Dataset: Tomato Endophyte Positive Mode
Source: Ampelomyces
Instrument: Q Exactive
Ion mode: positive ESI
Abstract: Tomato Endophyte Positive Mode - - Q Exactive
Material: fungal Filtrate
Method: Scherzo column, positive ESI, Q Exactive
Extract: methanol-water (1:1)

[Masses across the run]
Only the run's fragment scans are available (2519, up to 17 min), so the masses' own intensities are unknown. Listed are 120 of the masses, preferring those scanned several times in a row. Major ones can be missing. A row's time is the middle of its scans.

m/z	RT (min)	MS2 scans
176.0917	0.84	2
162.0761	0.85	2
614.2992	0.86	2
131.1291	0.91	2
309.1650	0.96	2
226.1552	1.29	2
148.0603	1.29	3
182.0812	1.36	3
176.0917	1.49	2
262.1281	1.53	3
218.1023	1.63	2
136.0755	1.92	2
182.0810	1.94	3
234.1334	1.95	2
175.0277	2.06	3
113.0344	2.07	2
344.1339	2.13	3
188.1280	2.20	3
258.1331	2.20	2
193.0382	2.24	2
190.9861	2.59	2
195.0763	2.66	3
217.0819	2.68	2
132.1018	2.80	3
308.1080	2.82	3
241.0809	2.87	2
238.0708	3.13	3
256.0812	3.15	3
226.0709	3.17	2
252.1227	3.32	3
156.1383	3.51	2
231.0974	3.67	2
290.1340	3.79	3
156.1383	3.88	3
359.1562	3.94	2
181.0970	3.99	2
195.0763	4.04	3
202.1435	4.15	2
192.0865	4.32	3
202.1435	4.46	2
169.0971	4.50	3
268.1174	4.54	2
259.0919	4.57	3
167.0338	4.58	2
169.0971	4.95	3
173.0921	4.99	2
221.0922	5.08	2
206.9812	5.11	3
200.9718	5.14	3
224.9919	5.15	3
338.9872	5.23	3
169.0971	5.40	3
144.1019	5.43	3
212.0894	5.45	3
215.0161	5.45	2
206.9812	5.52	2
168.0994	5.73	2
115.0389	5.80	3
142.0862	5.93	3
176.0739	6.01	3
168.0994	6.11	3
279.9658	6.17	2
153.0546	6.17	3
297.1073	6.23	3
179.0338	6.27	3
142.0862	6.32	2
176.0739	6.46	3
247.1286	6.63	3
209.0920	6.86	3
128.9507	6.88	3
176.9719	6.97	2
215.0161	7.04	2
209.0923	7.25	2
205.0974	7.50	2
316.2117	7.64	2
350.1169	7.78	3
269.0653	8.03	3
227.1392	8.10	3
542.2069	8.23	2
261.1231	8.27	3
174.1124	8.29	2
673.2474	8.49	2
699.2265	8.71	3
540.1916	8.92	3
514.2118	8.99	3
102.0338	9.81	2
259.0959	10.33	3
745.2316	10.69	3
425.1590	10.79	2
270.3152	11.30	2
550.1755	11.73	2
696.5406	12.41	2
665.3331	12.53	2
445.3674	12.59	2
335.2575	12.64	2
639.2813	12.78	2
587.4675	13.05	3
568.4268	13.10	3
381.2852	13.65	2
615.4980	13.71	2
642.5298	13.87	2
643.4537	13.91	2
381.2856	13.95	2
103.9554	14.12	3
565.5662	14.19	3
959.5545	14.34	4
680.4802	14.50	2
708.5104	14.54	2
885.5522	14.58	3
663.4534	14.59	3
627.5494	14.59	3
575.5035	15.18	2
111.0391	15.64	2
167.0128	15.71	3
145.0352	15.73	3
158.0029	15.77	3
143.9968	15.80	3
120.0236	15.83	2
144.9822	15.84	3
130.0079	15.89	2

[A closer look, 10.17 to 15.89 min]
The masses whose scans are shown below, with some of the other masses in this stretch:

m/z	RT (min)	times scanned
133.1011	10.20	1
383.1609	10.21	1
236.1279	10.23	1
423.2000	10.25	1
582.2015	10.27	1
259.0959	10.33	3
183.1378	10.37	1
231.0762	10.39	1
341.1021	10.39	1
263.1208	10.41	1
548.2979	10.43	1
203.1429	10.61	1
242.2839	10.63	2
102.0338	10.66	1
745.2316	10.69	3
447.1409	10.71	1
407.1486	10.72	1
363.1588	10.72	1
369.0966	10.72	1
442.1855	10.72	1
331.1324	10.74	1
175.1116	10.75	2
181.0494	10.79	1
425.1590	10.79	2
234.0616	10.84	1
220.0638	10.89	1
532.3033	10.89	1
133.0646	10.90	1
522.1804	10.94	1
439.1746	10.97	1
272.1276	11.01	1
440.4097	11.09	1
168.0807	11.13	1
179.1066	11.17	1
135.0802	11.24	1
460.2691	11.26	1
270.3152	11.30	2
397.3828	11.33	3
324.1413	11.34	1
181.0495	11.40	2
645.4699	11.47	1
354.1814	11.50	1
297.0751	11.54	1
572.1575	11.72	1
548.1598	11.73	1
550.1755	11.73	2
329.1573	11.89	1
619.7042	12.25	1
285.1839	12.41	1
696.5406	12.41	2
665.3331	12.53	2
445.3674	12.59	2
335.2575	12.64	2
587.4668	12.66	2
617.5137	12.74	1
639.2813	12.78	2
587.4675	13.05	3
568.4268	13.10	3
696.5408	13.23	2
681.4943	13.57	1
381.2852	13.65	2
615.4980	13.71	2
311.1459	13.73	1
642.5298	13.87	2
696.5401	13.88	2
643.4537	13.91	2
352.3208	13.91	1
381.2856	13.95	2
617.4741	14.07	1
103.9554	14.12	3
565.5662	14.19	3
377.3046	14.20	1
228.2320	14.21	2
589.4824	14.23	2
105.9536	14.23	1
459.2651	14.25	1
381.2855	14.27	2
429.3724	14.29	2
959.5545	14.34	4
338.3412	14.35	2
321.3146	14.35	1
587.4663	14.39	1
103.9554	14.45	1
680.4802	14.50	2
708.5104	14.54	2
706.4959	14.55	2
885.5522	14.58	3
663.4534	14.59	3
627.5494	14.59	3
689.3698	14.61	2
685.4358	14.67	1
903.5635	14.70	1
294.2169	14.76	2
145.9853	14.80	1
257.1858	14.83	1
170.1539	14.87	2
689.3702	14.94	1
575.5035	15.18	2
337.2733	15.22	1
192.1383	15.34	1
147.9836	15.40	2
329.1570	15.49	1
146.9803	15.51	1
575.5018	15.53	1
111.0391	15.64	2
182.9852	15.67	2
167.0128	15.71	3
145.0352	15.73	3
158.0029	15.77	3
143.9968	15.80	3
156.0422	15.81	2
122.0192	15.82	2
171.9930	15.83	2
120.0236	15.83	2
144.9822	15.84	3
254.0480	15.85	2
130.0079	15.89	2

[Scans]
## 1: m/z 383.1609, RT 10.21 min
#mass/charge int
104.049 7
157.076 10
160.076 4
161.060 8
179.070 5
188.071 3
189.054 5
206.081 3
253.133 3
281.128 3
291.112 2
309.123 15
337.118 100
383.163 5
Formula candidates: C21H23N2O5+ 0.25. Fragments with one fitting formula: 157.076 C10H9N2+, 104.049 C7H6N+.

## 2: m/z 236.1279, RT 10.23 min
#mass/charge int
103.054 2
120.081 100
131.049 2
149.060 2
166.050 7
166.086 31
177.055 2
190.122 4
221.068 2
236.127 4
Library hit: Phe-C4:0; C13H17NO3; [M+H]+; CCCC(=O)NC(Cc1ccccc1)C(=O)O.
Peak formulas, by exact mass:
236.127 C13H18NO3+ precursor
190.122 C12H16NO+ loss of CH2O2
166.086 C9H12NO2+ from *NC(Cc1ccccc1)C(=O)O
149.060 C9H9O2+ from *C(Cc1ccccc1)C(=O)O
131.049 C9H7O+
120.081 C8H10N+ phenylalanine immonium
103.054 C8H7+

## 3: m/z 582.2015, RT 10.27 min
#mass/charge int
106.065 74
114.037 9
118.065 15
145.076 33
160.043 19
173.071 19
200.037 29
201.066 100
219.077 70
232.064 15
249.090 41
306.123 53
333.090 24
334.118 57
Ion C28H32N5O7S+, likely [M+H]+ of C28H31N5O7S; structure open.
Peak formulas, by exact mass:
333.090 C16H17N2O4S+
232.064 C9H14NO4S+
219.077 C11H11N2O3+
200.037 C8H10NO3S+
173.071 C10H9N2O+
160.043 C6H10NO2S+
145.076 C9H9N2+
118.065 C8H8N+
114.037 C5H8NS+
106.065 C7H8N+

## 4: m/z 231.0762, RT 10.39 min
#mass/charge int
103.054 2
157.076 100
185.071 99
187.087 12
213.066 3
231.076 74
Ion C12H11N2O3+, likely [M+H]+ of C12H10N2O3; structure open.
Structure candidates for C12H10N2O3 [M+H]+, most likely first:
O=C1NC(C(=O)O)Cc2c[nH]c3cccc1c23 0.09
O=C1NC(C(=O)O)Cc2c1[nH]c1ccccc21 0.09
other 0.82
Peak formulas, by exact mass:
231.076 C12H11N2O3+ precursor
187.087 C11H11N2O+ loss of CO2
185.071 C11H9N2O+ loss of CH2O2
157.076 C10H9N2+ loss of C2H2O3

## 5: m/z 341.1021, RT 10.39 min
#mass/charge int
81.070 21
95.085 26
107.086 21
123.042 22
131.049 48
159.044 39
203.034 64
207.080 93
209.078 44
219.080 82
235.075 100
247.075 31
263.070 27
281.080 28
Ion C19H17O6+, likely [M+H]+ of C19H16O6; structure open.
Structure candidates for C19H16O6 [M+H]+, most likely first:
COC(=O)C1(Cc2ccccc2)OC(=O)C(O)=C1c1ccc(O)cc1 (in silico) 0.20
other 0.80
Peak formulas, by exact mass:
281.080 C17H13O4+ loss of C2H4O2
263.070 C17H11O3+ loss of C2H6O3
247.075 C17H11O2+ loss of C2H6O4
235.075 C16H11O2+
219.080 C16H11O+
207.080 C15H11O+
203.034 C11H7O4+
159.044 C10H7O2+
131.049 C9H7O+
107.086 C8H11+
95.085 C7H11+
81.070 C6H9+

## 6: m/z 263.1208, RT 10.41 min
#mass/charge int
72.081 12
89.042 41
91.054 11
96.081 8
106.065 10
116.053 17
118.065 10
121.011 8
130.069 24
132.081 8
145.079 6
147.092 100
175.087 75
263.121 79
Best ion formula, uncertain: C14H19N2OS+.
Peak formulas, by exact mass:
263.121 C14H19N2OS+ precursor
175.087 C10H11N2O+ loss of C4H8S
147.092 C9H11N2+
145.079 C6H13N2S+
132.081 C9H10N+
130.069 C6H12NS+
121.011 C7H5S+
118.065 C8H8N+
116.053 C5H10NS+
106.065 C7H8N+
96.081 C6H10N+
91.054 C7H7+
89.042 C4H9S+
72.081 C4H10N+

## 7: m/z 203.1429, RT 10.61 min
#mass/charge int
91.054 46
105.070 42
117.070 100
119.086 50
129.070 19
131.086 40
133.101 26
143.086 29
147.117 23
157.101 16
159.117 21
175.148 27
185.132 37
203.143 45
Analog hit: 8a-methyl-3,5-dimethylidene-dodecahydronaphtho[2,3-b]furan-2-one | C=C1C(=O)OC2CC3(C)CCCC(=C)C3CC12 | [M+H-H2O]+ | delta -12.0000 | -C. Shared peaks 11, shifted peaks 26. That gives C14H19O+. The link is tentative.
Peak formulas, by exact mass:
203.143 C14H19O+ precursor
185.132 C14H17+ loss of H2O
175.148 C13H19+ loss of CO
159.117 C12H15+ loss of C2H4O
157.101 C12H13+ loss of C2H6O
147.117 C11H15+ loss of C3H4O
143.086 C11H11+ loss of C3H8O
133.101 C10H13+ loss of C4H6O
131.086 C10H11+ loss of C4H8O
129.070 C10H9+ loss of C4H10O
119.086 C9H11+ loss of C5H8O
117.070 C9H9+ loss of C5H10O
105.070 C8H9+ loss of C6H10O
91.054 C7H7+

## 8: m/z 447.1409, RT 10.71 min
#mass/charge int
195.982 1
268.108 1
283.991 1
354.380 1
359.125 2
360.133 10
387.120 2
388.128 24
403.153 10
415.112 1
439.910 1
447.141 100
Ion C24H24NaO7+, likely [M+Na]+ of C24H24O7; structure open.
Structure candidates for C24H24O7 [M+Na]+, most likely first:
Butyrolactone I, COC(=O)C1(Cc2ccc(O)c(CC=C(C)C)c2)OC(=O)C(O)=C1c1ccc(O)cc1 0.12
other 0.88
Peak formulas, by exact mass:
447.141 C24H24NaO7+ precursor
388.128 C22H21NaO5+•
387.120 C22H20NaO5+ loss of C2H4O2
360.133 C21H21NaO4+•
359.125 C21H20NaO4+ loss of C3H4O3

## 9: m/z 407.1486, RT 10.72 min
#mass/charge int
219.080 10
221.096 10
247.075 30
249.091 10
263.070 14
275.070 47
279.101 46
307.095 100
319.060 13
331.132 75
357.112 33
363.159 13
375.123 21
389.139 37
Ion C24H23O6+, likely [M+H]+ of C24H22O6; structure open.
Structure candidates for C24H24O7 [M+H-H2O]+, most likely first:
Butyrolactone I, COC(=O)C1(Cc2ccc(O)c(CC=C(C)C)c2)OC(=O)C(O)=C1c1ccc(O)cc1 0.12
other 0.88
Peak formulas, by exact mass:
389.139 C24H21O5+ loss of H2O
375.123 C23H19O5+ loss of CH4O
363.159 C23H23O4+ loss of CO2
357.112 C23H17O4+
331.132 C22H19O3+ loss of C2H4O3
319.060 C19H11O5+ loss of C5H12O
307.095 C19H15O4+
279.101 C18H15O3+
275.070 C18H11O3+
263.070 C17H11O3+
249.091 C17H13O2+
247.075 C17H11O2+
221.096 C16H13O+
219.080 C16H11O+

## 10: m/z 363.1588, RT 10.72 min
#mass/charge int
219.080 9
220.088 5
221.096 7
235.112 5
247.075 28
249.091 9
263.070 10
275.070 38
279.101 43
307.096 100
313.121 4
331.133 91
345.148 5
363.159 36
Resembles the [M+H-H2O]+ spectrum of Butyrolactone I (COC(=O)C1(Cc2ccc(O)c(CC=C(C)C)c2)OC(=O)C(O)=C1c1ccc(O)cc1, m/z 407.1489); the precursor differs by -CO2. (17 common, 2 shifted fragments) Ion formula C23H23O4+. The scaffold is a hypothesis.
Peak formulas, by exact mass:
363.159 C23H23O4+ precursor
345.148 C23H21O3+ loss of H2O
331.133 C22H19O3+ loss of CH4O
313.121 C22H17O2+
307.096 C19H15O4+ loss of C4H8
279.101 C18H15O3+ loss of C5H8O
275.070 C18H11O3+ loss of C5H12O
263.070 C17H11O3+
249.091 C17H13O2+
247.075 C17H11O2+
235.112 C17H15O+
221.096 C16H13O+
219.080 C16H11O+

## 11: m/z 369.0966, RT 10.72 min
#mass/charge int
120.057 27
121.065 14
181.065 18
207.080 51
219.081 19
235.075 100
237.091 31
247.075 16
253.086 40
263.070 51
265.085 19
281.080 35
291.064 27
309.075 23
The ion is C20H17O7+.
Peak formulas, by exact mass:
309.075 C18H13O5+ loss of C2H4O2
291.064 C18H11O4+ loss of C2H6O3
281.080 C17H13O4+ loss of C3H4O3
265.085 C17H13O3+
263.070 C17H11O3+
253.086 C16H13O3+
247.075 C17H11O2+
237.091 C16H13O2+
235.075 C16H11O2+
219.081 C16H11O+
207.080 C15H11O+
181.065 C13H9O+
121.065 C8H9O+
120.057 C8H8O+•

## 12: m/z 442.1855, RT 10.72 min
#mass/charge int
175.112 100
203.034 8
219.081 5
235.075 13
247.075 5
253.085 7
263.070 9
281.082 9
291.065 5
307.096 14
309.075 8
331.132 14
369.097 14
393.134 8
Comes out with scan 8, and together they fit one molecule, C24H24O7, as [M+Na]+ there and [M+NH4]+ here. Tentatively Butyrolactone I, COC(=O)C1(Cc2ccc(O)c(CC=C(C)C)c2)OC(=O)C(O)=C1c1ccc(O)cc1 (C24H24O7, [M+NH4]+).
Structure candidates for C24H24O7 [M+NH4]+, most likely first:
Butyrolactone I, COC(=O)C1(Cc2ccc(O)c(CC=C(C)C)c2)OC(=O)C(O)=C1c1ccc(O)cc1 0.58
COC(=O)C1(Cc2ccc(CC=C(C)C)c(O)c2)OC(=O)C(O)=C1c1ccc(O)cc1 0.03
other 0.39
Peak formulas, by exact mass:
393.134 C23H21O6+
369.097 C20H17O7+ loss of C4H11N
331.132 C22H19O3+
309.075 C18H13O5+
307.096 C19H15O4+
281.082 C17H13O4+
263.070 C17H11O3+
253.085 C16H13O3+
247.075 C17H11O2+
235.075 C16H11O2+
219.081 C16H11O+
203.034 C11H7O4+
175.112 C12H15O+

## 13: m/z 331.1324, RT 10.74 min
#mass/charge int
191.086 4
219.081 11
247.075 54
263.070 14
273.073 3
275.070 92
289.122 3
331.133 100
Best ion formula, uncertain: C22H19O3+.
Peak formulas, by exact mass:
331.133 C22H19O3+ precursor
275.070 C18H11O3+ loss of C4H8
263.070 C17H11O3+ loss of C5H8
247.075 C17H11O2+ loss of C5H8O
219.081 C16H11O+
191.086 C15H11+

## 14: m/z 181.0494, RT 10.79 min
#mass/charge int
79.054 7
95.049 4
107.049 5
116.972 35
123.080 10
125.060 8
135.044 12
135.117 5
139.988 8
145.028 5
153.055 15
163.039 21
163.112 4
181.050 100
The ion is C9H9O4+.
Peak formulas, by exact mass:
181.050 C9H9O4+ precursor
163.039 C9H7O3+ loss of H2O
153.055 C8H9O3+ loss of CO
145.028 C9H5O2+ loss of 2 H2O
135.044 C8H7O2+ loss of CH2O2
125.060 C7H9O2+ loss of C2O2
107.049 C7H7O+ loss of C2H2O3
95.049 C6H7O+ loss of C3H2O3
79.054 C6H7+

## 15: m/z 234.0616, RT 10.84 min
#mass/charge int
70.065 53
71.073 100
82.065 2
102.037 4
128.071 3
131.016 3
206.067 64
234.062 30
Formula only (level 4): C9H15NO2S2, [M+H]+.
Peak formulas, by exact mass:
234.062 C9H16NO2S2+ precursor
206.067 C8H16NOS2+ loss of CO
70.065 C4H8N+

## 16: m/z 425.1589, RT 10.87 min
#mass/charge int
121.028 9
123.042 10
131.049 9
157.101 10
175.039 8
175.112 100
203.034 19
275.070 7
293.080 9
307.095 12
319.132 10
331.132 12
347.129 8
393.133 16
Comes out with scan 12, and the two masses fit one molecule, C24H24O7, as [M+NH4]+ there and [M+H]+ here. [M+H]+ of C24H24O7; a weak lead is Butyrolactone I, COC(=O)C1(Cc2ccc(O)c(CC=C(C)C)c2)OC(=O)C(O)=C1c1ccc(O)cc1 or something close to it.
Peak formulas, by exact mass:
393.133 C23H21O6+ loss of CH4O
331.132 C22H19O3+ loss of C2H6O4
319.132 C21H19O3+
307.095 C19H15O4+
293.080 C18H13O4+
275.070 C18H11O3+
203.034 C11H7O4+
175.112 C12H15O+
175.039 C10H7O3+
157.101 C12H13+
131.049 C9H7O+
121.028 C7H5O2+

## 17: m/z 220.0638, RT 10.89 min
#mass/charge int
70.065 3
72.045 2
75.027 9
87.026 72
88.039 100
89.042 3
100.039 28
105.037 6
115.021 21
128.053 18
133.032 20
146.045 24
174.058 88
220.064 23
Ion C8H14NO4S+, likely [M+H]+ of C8H13NO4S; structure open.
Structure candidates for C8H13NO4S [M+H]+, most likely first:
2,5,5-trimethyl-1,3-thiazolidine-2,4-dicarboxylic acid, CC1(C(=O)O)NC(C(=O)O)C(C)(C)S1 0.45
CC1(C)SC(CC(=O)O)NC1C(=O)O 0.06
other 0.49
Peak formulas, by exact mass:
220.064 C8H14NO4S+ precursor
174.058 C7H12NO2S+ loss of CH2O2
146.045 C5H8NO4+ loss of C3H6S
133.032 C5H9O2S+ loss of C3H5NO2
128.053 C6H10NS+ loss of C2H4O4
115.021 C5H7OS+
105.037 C4H9OS+
100.039 C4H6NO2+
88.039 C3H6NO2+
87.026 C4H7S+
75.027 C3H7S+

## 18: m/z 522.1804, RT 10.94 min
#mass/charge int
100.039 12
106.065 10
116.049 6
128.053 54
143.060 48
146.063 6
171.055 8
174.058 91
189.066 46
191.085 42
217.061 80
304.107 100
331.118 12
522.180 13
Ion C26H28N5O5S+, likely [M+H]+ of C26H27N5O5S; structure open.
Peak formulas, by exact mass:
522.180 C26H28N5O5S+ precursor
331.118 C19H15N4O2+
189.066 C10H9N2O2+
174.058 C7H12NO2S+
146.063 C6H12NOS+
143.060 C9H7N2+
128.053 C6H10NS+
116.049 C8H6N+
106.065 C7H8N+
100.039 C4H6NO2+

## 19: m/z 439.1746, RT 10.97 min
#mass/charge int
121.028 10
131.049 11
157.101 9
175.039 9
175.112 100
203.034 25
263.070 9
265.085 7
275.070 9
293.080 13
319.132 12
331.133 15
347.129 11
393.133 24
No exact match. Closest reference: Butyrolactone I, COC(=O)C1(Cc2ccc(O)c(CC=C(C)C)c2)OC(=O)C(=O)C1c1ccc(O)cc1 ([M+H]+ 425.1595), shifted by +14.0157 (+CH2). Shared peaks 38, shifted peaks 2. That gives C25H26O7 ([M+H]+). Reads as one more CH2 (methylated form or homolog).
Peak formulas, by exact mass:
393.133 C23H21O6+ loss of C2H6O
347.129 C22H19O4+ loss of C3H8O3
331.133 C22H19O3+
319.132 C21H19O3+
293.080 C18H13O4+
275.070 C18H11O3+
265.085 C17H13O3+
263.070 C17H11O3+
203.034 C11H7O4+
175.112 C12H15O+
175.039 C10H7O3+
157.101 C12H13+
131.049 C9H7O+
121.028 C7H5O2+

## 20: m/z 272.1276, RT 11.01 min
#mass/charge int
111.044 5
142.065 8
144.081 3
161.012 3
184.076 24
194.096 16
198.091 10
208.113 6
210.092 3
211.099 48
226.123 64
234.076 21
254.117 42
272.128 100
Formula only (level 4): C16H17NO3, [M+H]+.
Peak formulas, by exact mass:
272.128 C16H18NO3+ precursor
254.117 C16H16NO2+ loss of H2O
226.123 C15H16NO+ loss of CH2O2
211.099 C14H13NO+•
210.092 C14H12NO+ loss of C2H6O2
208.113 C15H14N+ loss of CH2O2 + H2O
198.091 C13H12NO+ loss of C3H6O2
194.096 C14H12N+ loss of C2H6O3
184.076 C12H10NO+ loss of C4H8O2
144.081 C10H10N+
142.065 C10H8N+
111.044 C6H7O2+

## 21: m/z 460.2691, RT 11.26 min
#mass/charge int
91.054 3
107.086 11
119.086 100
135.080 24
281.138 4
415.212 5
The ion is best explained as C26H38NO6+.
Peak formulas, by exact mass:
415.212 C24H31O6+ loss of C2H7N
135.080 C9H11O+
119.086 C9H11+
107.086 C8H11+

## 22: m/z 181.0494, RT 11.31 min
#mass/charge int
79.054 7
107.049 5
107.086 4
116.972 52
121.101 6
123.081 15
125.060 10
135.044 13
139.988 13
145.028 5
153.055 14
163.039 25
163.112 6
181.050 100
The ion is C9H9O4+.

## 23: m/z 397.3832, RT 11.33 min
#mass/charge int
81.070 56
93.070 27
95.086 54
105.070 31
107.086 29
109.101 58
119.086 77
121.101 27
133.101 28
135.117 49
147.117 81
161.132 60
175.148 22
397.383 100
The ion is C29H49+. Likely class: Steroids and steroid derivatives.
Structure candidates for C29H52O2 [M+H-2H2O]+, most likely first:
CCC(CCC(C)C1CCC2C3CCC4CC(O)CCC4(C)C3CC(O)C12C)C(C)C 0.09
Stigmastane-3,6-diol, CCC(CCC(C)C1CCC2C3CC(O)C4CC(O)CCC4(C)C3CCC12C)C(C)C 0.07
other 0.84
Peak formulas, by exact mass:
397.383 C29H49+ precursor
175.148 C13H19+
161.132 C12H17+
147.117 C11H15+
135.117 C10H15+
133.101 C10H13+
121.101 C9H13+
119.086 C9H11+
109.101 C8H13+
107.086 C8H11+
105.070 C8H9+
95.086 C7H11+
93.070 C7H9+
81.070 C6H9+

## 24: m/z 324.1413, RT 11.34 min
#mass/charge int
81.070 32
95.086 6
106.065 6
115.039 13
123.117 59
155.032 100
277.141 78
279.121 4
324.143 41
Ion C14H23NNaO6+, likely [M+Na]+ of C14H23NO6; structure open.
Peak formulas, by exact mass:
324.143 C14H23NNaO6+ precursor
279.121 C13H20NaO5+ loss of CH3NO
155.032 C5H8NaO4+
123.117 C9H15+
115.039 C5H7O3+
106.065 C7H8N+
95.086 C7H11+
81.070 C6H9+

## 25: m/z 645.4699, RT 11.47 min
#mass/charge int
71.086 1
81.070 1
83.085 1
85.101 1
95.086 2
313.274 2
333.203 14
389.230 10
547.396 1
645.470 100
Best ion formula, uncertain: C37H66NaO7+.
Peak formulas, by exact mass:
645.470 C37H66NaO7+ precursor
389.230 C21H34NaO5+
333.203 C18H30NaO4+
313.274 C19H37O3+
95.086 C7H11+
85.101 C6H13+
81.070 C6H9+
71.086 C5H11+

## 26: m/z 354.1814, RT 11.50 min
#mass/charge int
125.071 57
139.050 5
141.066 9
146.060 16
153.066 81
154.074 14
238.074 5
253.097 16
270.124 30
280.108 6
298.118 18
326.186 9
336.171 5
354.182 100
Ion C20H24N3O3+, likely [M+H]+ of C20H23N3O3; structure open. Likely class: Indoles and derivatives.
Structure candidates for C20H23N3O3 [M+H]+, most likely first:
Astepyrazinol B, COc1nc(C)c(=O)[nH]c1CC1C(=O)Nc2c(CC=C(C)C)cccc21 0.40
other 0.60
Peak formulas, by exact mass:
354.182 C20H24N3O3+ precursor
336.171 C20H22N3O2+ loss of H2O
326.186 C19H24N3O2+ loss of CO
298.118 C16H16N3O3+ loss of C4H8
280.108 C16H14N3O2+ loss of C4H10O
270.124 C15H16N3O2+ loss of C5H8O
253.097 C15H13N2O2+
154.074 C7H10N2O2+•
153.066 C7H9N2O2+
146.060 C9H8NO+
141.066 C6H9N2O2+
139.050 C6H7N2O2+
125.071 C6H9N2O+

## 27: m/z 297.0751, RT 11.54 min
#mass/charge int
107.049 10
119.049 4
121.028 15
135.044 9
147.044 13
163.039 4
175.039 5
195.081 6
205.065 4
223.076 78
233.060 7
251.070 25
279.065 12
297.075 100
C17H12O5, [M+H]+, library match (level 2). SMILES O=C1OC(=Cc2ccc(O)cc2)C(=O)C1c1ccc(O)cc1.
Peak formulas, by exact mass:
297.075 C17H13O5+ precursor
279.065 C17H11O4+ loss of H2O
251.070 C16H11O3+ loss of CH2O2
233.060 C16H9O2+ loss of CH2O2 + H2O
223.076 C15H11O2+ loss of C2H2O3
205.065 C15H9O+ loss of C2H4O4
195.081 C14H11O+
175.039 C10H7O3+
163.039 C9H7O3+
147.044 C9H7O2+ coumaroyl acylium
135.044 C8H7O2+
121.028 C7H5O2+
119.049 C8H7O+
107.049 C7H7O+

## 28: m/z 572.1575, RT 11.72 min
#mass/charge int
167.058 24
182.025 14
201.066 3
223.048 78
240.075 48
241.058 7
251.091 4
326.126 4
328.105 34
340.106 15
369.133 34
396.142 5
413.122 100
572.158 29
Ion C27H27N5NaO6S+, likely [M+Na]+ of C27H27N5O6S; structure open. Likely class: Peptidomimetics.
Peak formulas, by exact mass:
572.158 C27H27N5NaO6S+ precursor
413.122 C21H18N4NaO4+
241.058 C11H10N2NaO3+
240.075 C11H11N3NaO2+
182.025 C6H9NNaO2S+
167.058 C9H8N2Na+

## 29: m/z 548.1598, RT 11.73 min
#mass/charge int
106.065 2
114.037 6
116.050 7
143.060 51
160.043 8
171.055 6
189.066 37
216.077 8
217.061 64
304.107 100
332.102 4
Ion C27H26N5O6S+, likely [M+H]+ of C27H25N5O6S; structure open. Likely class: Peptidomimetics.
Structure candidates for C27H25N5O6S [M+H]+, most likely first:
CC1(C)SC2C(NC(=O)C(NC(=O)c3cnc(-c4ccccc4)[nH]c3=O)c3ccccc3)C(=O)N2C1C(=O)O (in silico) 0.12
other 0.88
Peak formulas, by exact mass:
216.077 C11H10N3O2+
189.066 C10H9N2O2+
160.043 C6H10NO2S+
143.060 C9H7N2+
116.050 C8H6N+
114.037 C5H8NS+

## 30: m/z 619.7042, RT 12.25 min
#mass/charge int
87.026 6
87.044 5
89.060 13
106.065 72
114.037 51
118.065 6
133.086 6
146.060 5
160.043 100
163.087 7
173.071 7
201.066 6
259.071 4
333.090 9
Fragments with one fitting formula: 133.086 C6H13O3+, 118.065 C8H8N+, 106.065 C7H8N+, 89.060 C4H9O2+.

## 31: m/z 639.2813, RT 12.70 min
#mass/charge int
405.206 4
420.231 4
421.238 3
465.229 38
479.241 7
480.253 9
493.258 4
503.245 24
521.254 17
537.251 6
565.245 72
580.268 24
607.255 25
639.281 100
Best ion formula, uncertain: C36H39N4O7+.
Peak formulas, by exact mass:
639.281 C36H39N4O7+ precursor
607.255 C35H35N4O6+ loss of CH4O
565.245 C33H33N4O5+ loss of C3H6O2
503.245 C32H31N4O2+
480.253 C32H34NO3+

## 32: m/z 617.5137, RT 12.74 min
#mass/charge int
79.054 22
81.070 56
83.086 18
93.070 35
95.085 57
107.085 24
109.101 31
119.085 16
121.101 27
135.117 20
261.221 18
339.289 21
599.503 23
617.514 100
Best ion formula, uncertain: C39H69O5+.
Peak formulas, by exact mass:
617.514 C39H69O5+ precursor
599.503 C39H67O4+ loss of H2O
339.289 C21H39O3+
261.221 C18H29O+
135.117 C10H15+
121.101 C9H13+
119.085 C9H11+
109.101 C8H13+
107.085 C8H11+
95.085 C7H11+
93.070 C7H9+
83.086 C6H11+
81.070 C6H9+
79.054 C6H7+

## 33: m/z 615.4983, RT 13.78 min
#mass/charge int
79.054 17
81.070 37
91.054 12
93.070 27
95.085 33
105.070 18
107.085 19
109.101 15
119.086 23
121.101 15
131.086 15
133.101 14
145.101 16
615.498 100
Ion C39H67O5+, likely [M+H]+ of C39H66O5; structure open. Likely class: Glycerolipids.
Peak formulas, by exact mass:
615.498 C39H67O5+ precursor
145.101 C11H13+
133.101 C10H13+
131.086 C10H11+
121.101 C9H13+
119.086 C9H11+
109.101 C8H13+
107.085 C8H11+
105.070 C8H9+
95.085 C7H11+
93.070 C7H9+
91.054 C7H7+
81.070 C6H9+
79.054 C6H7+

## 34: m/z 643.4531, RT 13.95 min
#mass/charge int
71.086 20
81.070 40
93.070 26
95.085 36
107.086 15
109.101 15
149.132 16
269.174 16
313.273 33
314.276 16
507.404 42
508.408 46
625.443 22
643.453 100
Best ion formula, uncertain: C37H64NaO7+. Another ion of the same compound would help confirm this.
Peak formulas, by exact mass:
643.453 C37H64NaO7+ precursor
625.443 C37H62NaO6+ loss of H2O
313.273 C19H37O3+
269.174 C15H25O4+
149.132 C11H17+
109.101 C8H13+
107.086 C8H11+
95.085 C7H11+
93.070 C7H9+
81.070 C6H9+
71.086 C5H11+

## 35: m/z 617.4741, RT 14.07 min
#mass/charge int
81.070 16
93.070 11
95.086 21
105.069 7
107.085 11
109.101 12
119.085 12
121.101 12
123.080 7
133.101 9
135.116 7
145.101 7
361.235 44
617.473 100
Ion C36H66NaO6+, likely [M+Na]+ of C36H66O6; structure open.
Peak formulas, by exact mass:
617.473 C36H66NaO6+ precursor
361.235 C20H34NaO4+
145.101 C11H13+
135.116 C10H15+
133.101 C10H13+
123.080 C8H11O+
121.101 C9H13+
119.085 C9H11+
109.101 C8H13+
107.085 C8H11+
105.069 C8H9+
95.086 C7H11+
93.070 C7H9+
81.070 C6H9+

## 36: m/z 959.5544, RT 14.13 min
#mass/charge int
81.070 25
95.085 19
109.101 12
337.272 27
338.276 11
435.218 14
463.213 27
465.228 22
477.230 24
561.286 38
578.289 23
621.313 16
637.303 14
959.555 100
Fragments with one fitting formula: 109.101 C8H13+, 95.085 C7H11+, 81.070 C6H9+.

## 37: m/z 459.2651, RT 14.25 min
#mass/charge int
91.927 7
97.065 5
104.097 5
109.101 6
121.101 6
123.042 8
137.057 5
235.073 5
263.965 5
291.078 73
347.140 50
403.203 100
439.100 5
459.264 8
Best ion formula, uncertain: C27H40O4P+.
Peak formulas, by exact mass:
459.264 C27H40O4P+ precursor
403.203 C23H32O4P+ loss of C4H8
347.140 C19H24O4P+
291.078 C15H16O4P+
121.101 C9H13+
109.101 C8H13+
97.065 C6H9O+

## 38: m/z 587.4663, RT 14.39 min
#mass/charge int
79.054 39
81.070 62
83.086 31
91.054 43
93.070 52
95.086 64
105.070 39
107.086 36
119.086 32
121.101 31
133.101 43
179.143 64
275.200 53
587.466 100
Precursor ion composition C37H63O5+; no structure assigned.
Peak formulas, by exact mass:
587.466 C37H63O5+ precursor
275.200 C18H27O2+
179.143 C12H19O+
133.101 C10H13+
121.101 C9H13+
119.086 C9H11+
107.086 C8H11+
105.070 C8H9+
95.086 C7H11+
93.070 C7H9+
91.054 C7H7+
83.086 C6H11+
81.070 C6H9+
79.054 C6H7+

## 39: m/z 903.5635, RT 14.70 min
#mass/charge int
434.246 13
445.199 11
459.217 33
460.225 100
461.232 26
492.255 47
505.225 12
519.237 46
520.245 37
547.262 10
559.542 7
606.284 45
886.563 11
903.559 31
Best ion formula, uncertain: C55H75N4O7+.
Structure candidates for C55H74N4O7 [M+H]+, most likely first:
C=Cc1c(C)c2cc3nc(c4c5nc(cc6[nH]c(cc1[nH]2)c(C)c6CC)C(C)=C5C(=O)OC4(O)C(=O)OC)C(CCC(=O)OCC=C(C)CCCC(C)CCCC(C)CCCC(C)C)C3C 0.28
other 0.72
Peak formulas, by exact mass:
903.559 C55H75N4O7+ precursor
886.563 C55H74N4O6+•
520.245 C29H34N3O6+
519.237 C31H35O7+
492.255 C33H34NO3+
445.199 C26H27N3O4+•

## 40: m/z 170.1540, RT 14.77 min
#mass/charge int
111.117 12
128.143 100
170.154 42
Ion C10H20NO+, likely [M+H]+ of C10H19NO; structure open.
Peak formulas, by exact mass:
170.154 C10H20NO+ precursor
128.143 C8H18N+ loss of C2H2O
111.117 C8H15+ loss of C2H5NO

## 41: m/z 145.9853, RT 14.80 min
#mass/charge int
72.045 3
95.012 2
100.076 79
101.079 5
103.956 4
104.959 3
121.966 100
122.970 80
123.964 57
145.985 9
Likely inorganic or metal-containing ion.

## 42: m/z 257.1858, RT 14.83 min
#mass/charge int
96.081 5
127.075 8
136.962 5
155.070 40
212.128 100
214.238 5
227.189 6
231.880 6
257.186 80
Ion C13H25N2O3+, likely [M+H]+ of C13H24N2O3; structure open.
Peak formulas, by exact mass:
257.186 C13H25N2O3+ precursor
212.128 C11H18NO3+ loss of C2H7N
155.070 C8H11O3+
127.075 C7H11O2+
96.081 C6H10N+

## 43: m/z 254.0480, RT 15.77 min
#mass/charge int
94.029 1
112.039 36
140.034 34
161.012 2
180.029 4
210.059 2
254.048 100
C11H12NO4S+ fits the precursor's mass; [M+H]+ of C11H11NO4S. Structure not assigned.
Peak formulas, by exact mass:
254.048 C11H12NO4S+ precursor
210.059 C10H12NO2S+ loss of CO2
180.029 C8H6NO4+ loss of C3H6S
140.034 C6H6NO3+
112.039 C5H6NO2+

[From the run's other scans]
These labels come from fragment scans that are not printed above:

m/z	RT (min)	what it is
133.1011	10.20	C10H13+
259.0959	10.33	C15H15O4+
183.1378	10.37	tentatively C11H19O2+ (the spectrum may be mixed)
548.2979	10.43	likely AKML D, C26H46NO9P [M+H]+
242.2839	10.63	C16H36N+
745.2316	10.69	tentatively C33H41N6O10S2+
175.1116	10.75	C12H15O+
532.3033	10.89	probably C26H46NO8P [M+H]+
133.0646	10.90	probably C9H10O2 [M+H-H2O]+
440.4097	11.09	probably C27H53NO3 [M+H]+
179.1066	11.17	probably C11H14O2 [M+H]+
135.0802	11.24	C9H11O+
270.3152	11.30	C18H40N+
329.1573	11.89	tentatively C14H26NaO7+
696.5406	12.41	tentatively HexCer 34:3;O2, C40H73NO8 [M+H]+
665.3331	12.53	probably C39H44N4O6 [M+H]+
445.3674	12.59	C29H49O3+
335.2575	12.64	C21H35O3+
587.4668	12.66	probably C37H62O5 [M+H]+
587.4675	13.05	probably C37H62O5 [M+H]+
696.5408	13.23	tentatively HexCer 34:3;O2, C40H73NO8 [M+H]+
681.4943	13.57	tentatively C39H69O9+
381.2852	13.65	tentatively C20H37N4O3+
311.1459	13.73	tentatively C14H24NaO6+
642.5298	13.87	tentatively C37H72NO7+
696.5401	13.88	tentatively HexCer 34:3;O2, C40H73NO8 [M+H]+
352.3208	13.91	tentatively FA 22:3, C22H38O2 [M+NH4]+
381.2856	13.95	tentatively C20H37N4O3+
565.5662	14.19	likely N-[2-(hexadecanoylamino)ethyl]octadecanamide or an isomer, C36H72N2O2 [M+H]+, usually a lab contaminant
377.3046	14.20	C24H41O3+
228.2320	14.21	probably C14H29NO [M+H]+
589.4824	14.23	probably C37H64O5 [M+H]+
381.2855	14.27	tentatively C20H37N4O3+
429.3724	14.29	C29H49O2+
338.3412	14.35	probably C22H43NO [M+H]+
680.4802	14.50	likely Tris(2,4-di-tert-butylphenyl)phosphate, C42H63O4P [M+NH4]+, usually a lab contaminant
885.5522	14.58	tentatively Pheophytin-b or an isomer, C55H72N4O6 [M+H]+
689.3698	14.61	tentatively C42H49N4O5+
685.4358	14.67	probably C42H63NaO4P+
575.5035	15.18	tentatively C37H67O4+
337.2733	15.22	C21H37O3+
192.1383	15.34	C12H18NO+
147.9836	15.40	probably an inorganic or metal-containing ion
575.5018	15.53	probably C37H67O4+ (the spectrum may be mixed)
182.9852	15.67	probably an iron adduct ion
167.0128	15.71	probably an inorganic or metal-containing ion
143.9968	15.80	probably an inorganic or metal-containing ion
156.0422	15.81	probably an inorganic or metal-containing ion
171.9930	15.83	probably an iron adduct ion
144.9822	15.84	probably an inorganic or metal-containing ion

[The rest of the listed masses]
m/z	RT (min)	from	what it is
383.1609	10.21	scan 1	unlabelled
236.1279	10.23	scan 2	putatively Phe-C4:0, C13H17NO3 [M+H]+
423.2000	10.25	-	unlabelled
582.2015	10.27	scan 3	probably C28H31N5O7S [M+H]+
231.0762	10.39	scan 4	probably C12H10N2O3 [M+H]+
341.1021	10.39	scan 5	probably C19H16O6 [M+H]+
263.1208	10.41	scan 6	tentatively C14H19N2OS+
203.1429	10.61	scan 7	C14H19O+
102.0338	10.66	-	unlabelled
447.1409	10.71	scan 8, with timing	probably [M+Na]+ of the molecule that gives 425.1590 (tentatively Butyrolactone I or an isomer)
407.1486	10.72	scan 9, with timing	probably [M+H-H2O]+ of the molecule that gives 425.1590 (tentatively Butyrolactone I or an isomer)
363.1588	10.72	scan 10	C23H23O4+
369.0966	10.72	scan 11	C20H17O7+
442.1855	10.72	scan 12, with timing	probably [M+NH4]+ of the molecule that gives 425.1590 (tentatively Butyrolactone I or an isomer)
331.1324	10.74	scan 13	tentatively C22H19O3+
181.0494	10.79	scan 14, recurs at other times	C9H9O4+ (perhaps background, or a peak's tail)
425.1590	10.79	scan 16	tentatively Butyrolactone I or an isomer, C24H24O7 [M+H]+
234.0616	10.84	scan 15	probably C9H15NO2S2 [M+H]+
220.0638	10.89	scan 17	probably C8H13NO4S [M+H]+
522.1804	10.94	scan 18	probably C26H27N5O5S [M+H]+
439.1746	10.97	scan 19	probably C25H26O7 [M+H]+
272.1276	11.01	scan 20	probably C16H17NO3 [M+H]+
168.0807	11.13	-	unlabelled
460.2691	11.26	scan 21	C26H38NO6+
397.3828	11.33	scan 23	C29H49+
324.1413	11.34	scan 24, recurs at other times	probably C14H23NO6 [M+Na]+ (perhaps background, or a peak's tail)
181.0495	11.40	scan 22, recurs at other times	probably C9H9O4+ (perhaps background, or a peak's tail)
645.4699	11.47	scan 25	tentatively C37H66NaO7+
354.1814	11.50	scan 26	probably C20H23N3O3 [M+H]+
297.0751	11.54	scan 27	putatively O=C1OC(=Cc2ccc(O)cc2)C(=O)C1c1ccc(O)cc1, C17H12O5 [M+H]+
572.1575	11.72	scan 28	probably C27H27N5O6S [M+Na]+
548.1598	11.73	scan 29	probably C27H25N5O6S [M+H]+
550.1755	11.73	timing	probably [M+H]+ of the molecule that gives 572.1575 (C27H27N5O6S)
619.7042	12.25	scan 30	unlabelled
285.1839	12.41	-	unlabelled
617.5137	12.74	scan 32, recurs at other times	tentatively C39H69O5+ (perhaps background, or a peak's tail)
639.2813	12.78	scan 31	tentatively C36H39N4O7+
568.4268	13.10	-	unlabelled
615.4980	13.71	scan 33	probably C39H66O5 [M+H]+
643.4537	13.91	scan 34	tentatively C37H64NaO7+
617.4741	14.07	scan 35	probably C36H66O6 [M+Na]+
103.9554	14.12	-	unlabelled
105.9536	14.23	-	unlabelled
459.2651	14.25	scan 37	tentatively C27H40O4P+
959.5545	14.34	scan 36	unlabelled
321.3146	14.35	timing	probably [M+H-NH3]+ of the molecule that gives 338.3412 (C22H43NO)
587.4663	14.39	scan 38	C37H63O5+
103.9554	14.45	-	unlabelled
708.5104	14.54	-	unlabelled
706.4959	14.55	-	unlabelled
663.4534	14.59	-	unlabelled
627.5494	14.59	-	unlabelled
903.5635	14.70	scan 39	tentatively C55H75N4O7+
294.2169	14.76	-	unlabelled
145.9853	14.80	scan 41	probably an inorganic or metal-containing ion
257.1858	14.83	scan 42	probably C13H24N2O3 [M+H]+
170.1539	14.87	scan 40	probably C10H19NO [M+H]+
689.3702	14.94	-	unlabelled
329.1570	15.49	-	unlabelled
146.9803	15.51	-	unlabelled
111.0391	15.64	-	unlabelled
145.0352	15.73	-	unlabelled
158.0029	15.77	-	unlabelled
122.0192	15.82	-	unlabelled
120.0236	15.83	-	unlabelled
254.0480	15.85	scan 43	probably C11H11NO4S [M+H]+
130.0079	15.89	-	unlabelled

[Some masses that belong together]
- At 10.79 min, 4 masses probably come from one molecule, tentatively Butyrolactone I or an isomer (C24H24O7): 425.1590 [M+H]+, 447.1409 [M+Na]+, 442.1855 [M+NH4]+ and 407.1486 [M+H-H2O]+.
- At 11.72 min, 2 masses probably come from one molecule, C27H27N5O6S: 572.1575 [M+Na]+ and 550.1755 [M+H]+.
- At 14.35 min, 2 masses probably come from one molecule, C22H43NO: 338.3412 [M+H]+ and 321.3146 [M+H-NH3]+.